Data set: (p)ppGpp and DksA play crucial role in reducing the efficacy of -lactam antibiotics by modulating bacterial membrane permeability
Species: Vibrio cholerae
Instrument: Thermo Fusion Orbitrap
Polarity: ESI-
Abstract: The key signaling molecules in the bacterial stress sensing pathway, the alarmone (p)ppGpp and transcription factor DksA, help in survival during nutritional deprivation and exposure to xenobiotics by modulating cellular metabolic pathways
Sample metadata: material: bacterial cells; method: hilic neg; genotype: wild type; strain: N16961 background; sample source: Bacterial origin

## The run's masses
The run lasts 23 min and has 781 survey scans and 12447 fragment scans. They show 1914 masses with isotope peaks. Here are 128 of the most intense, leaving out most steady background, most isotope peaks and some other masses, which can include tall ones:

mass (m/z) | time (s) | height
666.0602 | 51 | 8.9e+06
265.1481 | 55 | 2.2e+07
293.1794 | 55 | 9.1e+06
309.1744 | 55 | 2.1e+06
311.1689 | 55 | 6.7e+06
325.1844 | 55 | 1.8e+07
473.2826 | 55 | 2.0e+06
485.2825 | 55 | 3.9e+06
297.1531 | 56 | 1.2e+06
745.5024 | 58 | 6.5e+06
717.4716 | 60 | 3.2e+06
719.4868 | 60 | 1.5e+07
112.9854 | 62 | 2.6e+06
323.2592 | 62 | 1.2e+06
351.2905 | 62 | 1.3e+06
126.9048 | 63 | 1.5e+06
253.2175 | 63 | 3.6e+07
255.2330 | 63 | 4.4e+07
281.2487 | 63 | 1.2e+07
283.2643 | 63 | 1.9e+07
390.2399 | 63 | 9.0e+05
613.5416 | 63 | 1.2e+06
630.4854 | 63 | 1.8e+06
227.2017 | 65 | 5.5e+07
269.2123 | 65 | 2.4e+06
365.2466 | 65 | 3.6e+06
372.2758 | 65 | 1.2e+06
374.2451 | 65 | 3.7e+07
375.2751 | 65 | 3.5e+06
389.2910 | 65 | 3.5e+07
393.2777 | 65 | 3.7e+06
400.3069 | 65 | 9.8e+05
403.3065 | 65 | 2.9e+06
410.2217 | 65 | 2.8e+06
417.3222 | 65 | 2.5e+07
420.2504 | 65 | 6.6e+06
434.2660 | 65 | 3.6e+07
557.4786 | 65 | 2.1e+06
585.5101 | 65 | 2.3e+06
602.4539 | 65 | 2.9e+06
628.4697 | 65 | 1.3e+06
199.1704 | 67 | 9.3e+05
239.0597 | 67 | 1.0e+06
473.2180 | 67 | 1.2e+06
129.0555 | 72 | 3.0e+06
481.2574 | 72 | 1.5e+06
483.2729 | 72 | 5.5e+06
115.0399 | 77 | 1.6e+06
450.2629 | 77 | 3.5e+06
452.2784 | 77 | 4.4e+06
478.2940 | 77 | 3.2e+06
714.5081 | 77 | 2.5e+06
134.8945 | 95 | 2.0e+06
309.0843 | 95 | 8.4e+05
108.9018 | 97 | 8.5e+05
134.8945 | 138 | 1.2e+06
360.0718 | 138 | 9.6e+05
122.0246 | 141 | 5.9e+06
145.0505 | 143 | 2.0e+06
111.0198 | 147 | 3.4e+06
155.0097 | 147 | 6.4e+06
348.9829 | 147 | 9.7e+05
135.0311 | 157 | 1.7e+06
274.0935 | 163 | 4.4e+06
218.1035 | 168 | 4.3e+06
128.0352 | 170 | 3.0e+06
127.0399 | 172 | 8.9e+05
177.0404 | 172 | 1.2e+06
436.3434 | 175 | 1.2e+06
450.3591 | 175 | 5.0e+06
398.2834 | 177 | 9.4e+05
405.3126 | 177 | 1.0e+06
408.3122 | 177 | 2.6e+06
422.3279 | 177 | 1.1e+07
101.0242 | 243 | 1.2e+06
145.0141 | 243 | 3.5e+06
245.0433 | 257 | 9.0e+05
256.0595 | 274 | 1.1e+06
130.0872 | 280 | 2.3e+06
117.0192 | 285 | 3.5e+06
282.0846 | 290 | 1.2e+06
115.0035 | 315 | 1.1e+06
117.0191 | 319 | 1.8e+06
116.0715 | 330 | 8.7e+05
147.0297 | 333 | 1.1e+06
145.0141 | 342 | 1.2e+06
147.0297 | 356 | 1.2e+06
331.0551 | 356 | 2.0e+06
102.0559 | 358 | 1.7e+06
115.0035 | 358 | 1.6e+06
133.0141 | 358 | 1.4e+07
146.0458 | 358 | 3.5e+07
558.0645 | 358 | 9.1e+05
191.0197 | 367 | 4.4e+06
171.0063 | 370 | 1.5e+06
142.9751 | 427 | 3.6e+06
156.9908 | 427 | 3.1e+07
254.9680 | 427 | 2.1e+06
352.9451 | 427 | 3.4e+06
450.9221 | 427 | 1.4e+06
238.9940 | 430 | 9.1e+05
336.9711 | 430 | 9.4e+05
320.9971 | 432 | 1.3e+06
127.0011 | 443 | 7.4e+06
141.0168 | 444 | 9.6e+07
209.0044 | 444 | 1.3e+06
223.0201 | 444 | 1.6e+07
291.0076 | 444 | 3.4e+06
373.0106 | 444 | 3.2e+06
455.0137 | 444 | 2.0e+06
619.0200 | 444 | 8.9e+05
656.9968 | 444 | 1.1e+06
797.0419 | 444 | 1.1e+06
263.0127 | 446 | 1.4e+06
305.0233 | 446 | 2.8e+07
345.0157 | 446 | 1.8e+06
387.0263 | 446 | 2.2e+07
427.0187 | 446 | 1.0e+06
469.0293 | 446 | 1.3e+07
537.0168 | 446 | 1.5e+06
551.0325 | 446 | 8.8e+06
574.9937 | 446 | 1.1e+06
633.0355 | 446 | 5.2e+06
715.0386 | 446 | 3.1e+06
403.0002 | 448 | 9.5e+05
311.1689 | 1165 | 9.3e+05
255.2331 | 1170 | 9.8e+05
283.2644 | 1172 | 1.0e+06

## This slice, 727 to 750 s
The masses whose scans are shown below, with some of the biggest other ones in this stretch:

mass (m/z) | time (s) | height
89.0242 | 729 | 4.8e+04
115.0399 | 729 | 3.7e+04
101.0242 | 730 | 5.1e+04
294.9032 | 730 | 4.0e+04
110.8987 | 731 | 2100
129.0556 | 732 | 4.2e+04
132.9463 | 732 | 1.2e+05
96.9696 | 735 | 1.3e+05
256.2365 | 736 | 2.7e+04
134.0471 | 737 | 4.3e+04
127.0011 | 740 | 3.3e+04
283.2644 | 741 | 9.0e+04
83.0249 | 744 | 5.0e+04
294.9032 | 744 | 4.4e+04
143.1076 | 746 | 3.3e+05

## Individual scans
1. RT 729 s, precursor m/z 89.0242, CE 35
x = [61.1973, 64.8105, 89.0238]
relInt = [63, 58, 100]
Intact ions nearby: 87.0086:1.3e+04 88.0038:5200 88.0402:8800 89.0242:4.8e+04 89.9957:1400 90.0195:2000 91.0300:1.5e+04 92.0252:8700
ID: Tentative composition C3H5O3-. A better scan would help confirm this.

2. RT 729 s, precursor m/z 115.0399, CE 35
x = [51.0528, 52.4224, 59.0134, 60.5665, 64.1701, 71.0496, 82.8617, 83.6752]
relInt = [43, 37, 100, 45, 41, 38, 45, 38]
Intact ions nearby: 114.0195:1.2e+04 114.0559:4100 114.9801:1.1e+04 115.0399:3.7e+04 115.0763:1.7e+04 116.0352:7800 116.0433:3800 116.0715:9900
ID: Tentative composition C5H7O3-. Much of the strong signal is not assigned to this ion. The spectrum may be mixed.

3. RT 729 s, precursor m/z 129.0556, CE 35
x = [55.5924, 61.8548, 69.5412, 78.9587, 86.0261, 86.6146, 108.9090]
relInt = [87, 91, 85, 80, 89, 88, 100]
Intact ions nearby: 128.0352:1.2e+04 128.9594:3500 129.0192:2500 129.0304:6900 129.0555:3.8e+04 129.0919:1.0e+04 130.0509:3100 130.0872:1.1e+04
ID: Composition C6H9O3-; not identified further. A better scan would help confirm this. Much of the strong signal is not assigned to this ion.

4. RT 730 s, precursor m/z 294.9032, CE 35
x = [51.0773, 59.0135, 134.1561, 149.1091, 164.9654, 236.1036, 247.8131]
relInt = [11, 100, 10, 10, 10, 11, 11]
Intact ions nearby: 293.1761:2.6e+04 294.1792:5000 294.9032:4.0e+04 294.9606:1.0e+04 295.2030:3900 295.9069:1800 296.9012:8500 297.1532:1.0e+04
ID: Probably not a sample metabolite as such: salt cluster ion, C4H6O8ClK2-. A better scan would help confirm this.

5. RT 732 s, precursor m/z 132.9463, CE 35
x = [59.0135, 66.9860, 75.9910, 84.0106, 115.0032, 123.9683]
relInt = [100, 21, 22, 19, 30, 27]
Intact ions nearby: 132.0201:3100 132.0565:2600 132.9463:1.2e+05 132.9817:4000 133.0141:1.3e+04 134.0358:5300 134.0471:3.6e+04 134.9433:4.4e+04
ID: No confident formula. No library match.

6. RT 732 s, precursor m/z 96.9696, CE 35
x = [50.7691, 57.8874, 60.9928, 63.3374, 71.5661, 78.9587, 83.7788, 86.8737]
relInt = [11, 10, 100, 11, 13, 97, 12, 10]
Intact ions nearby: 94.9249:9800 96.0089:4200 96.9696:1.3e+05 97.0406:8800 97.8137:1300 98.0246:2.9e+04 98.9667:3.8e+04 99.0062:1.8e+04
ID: Composition CH2ClO3-; not identified further. A better scan would help confirm this.
Fragment ions:
78.9587 CClO2- (loss of H2O)
60.9928 CHO3- (loss of HCl)

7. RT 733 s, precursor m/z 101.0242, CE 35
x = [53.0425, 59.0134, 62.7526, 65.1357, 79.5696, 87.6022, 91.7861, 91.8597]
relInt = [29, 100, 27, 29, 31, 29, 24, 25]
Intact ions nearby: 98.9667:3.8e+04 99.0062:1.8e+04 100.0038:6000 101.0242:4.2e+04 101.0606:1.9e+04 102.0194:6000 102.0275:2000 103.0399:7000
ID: Composition C4H5O3-; not identified further. A better scan would help confirm this. Much of the strong signal is not assigned to this ion.

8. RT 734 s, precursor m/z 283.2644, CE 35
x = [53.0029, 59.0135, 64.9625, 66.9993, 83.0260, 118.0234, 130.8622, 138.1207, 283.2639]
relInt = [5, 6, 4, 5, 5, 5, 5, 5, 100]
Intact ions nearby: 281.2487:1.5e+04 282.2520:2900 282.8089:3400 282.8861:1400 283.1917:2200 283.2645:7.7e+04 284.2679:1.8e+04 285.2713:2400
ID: Tentative composition C18H35O2-.

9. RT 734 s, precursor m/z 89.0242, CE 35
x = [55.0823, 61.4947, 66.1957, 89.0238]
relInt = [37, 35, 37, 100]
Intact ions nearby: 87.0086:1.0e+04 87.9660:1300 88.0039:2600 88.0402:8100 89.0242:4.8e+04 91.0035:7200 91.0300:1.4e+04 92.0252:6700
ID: Tentative composition C3H5O3-. A better scan would help confirm this. Much of the strong signal is not assigned to this ion.

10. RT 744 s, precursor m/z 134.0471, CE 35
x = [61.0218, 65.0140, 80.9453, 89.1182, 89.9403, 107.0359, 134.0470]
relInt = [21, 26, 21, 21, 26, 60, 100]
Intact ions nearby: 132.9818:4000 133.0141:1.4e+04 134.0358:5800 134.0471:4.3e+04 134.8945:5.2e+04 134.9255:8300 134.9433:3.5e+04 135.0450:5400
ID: Tentative composition C5H4N5-.

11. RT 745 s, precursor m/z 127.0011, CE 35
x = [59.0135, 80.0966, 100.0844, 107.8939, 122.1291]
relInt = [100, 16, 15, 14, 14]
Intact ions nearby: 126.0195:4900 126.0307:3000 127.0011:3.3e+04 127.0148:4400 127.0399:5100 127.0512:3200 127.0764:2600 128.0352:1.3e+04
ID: Tentative composition C3H4NaO4-. This ion alone may not settle the call.
Fragment ions:
59.0135 C2H3O2- (loss of CHNaO2)

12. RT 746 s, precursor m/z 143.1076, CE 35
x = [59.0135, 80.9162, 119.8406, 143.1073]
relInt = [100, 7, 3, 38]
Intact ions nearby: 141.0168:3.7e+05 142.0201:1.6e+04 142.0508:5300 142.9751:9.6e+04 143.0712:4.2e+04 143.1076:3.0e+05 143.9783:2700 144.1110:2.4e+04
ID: Ion C8H15O2-, likely [M-H]- of C8H16O2; structure open.
Fragment ions:
143.1073 C8H15O2- precursor
59.0135 C2H3O2- (loss of C6H12)
Ranked candidates for C8H16O2 [M-H]-:
Hexyl acetate, CCCCCCOC(C)=O: 25%
other: 75%

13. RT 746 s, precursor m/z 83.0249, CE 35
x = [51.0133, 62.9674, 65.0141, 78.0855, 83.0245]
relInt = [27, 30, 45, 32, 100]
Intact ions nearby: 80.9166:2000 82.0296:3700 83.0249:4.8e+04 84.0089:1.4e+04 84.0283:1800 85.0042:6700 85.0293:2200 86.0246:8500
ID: Tentative composition C3H3N2O-. A better scan would help confirm this.

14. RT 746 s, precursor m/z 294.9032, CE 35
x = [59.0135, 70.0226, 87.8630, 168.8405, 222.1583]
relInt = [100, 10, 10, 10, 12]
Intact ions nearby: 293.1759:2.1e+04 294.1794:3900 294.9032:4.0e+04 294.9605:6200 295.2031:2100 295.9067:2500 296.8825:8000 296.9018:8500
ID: Probably not a sample metabolite as such: salt cluster ion, C4H6O8ClK2-. A better scan would help confirm this.

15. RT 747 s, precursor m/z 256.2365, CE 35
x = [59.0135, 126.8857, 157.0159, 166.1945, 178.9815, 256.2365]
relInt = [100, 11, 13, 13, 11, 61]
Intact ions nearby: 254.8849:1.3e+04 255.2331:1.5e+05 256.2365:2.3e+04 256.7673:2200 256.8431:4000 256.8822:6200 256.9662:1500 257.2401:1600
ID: Composition C16H31O2-; not identified further. What was isolated is the M+1 isotope of that ion.

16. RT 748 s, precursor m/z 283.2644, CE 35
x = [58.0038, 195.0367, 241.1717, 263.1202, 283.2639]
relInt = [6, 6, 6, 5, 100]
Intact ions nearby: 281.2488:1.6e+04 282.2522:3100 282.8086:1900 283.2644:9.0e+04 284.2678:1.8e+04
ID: Composition C18H35O2-; not identified further. A better scan would help confirm this.

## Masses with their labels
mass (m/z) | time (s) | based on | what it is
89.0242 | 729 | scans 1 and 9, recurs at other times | tentatively C3H5O3- (perhaps background, or a peak's tail)
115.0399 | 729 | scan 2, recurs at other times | tentatively C5H7O3- (the spectrum may be mixed) (perhaps background, or a peak's tail)
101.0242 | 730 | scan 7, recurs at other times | probably C4H5O3- (the spectrum may be mixed) (perhaps background, or a peak's tail)
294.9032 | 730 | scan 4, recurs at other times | probably a salt cluster ion (perhaps background, or a peak's tail)
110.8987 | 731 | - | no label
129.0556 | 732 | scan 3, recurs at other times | probably C6H9O3- (the spectrum may be mixed) (perhaps background, or a peak's tail)
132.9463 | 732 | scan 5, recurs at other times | no label (perhaps background, or a peak's tail)
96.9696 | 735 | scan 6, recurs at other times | probably CH2ClO3- (perhaps background, or a peak's tail)
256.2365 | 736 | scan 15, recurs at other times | perhaps an isotope peak of C16H31O2- (perhaps background, or a peak's tail)
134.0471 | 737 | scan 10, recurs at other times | tentatively C5H4N5- (perhaps background, or a peak's tail)
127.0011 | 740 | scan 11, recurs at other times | tentatively C3H4NaO4- (perhaps background, or a peak's tail)
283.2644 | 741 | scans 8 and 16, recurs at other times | tentatively C18H35O2- (perhaps background, or a peak's tail)
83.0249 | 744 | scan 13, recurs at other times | tentatively C3H3N2O- (perhaps background, or a peak's tail)
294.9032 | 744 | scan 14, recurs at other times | probably a salt cluster ion (perhaps background, or a peak's tail)
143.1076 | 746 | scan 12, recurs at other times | probably C8H16O2 [M-H]- (perhaps background, or a peak's tail)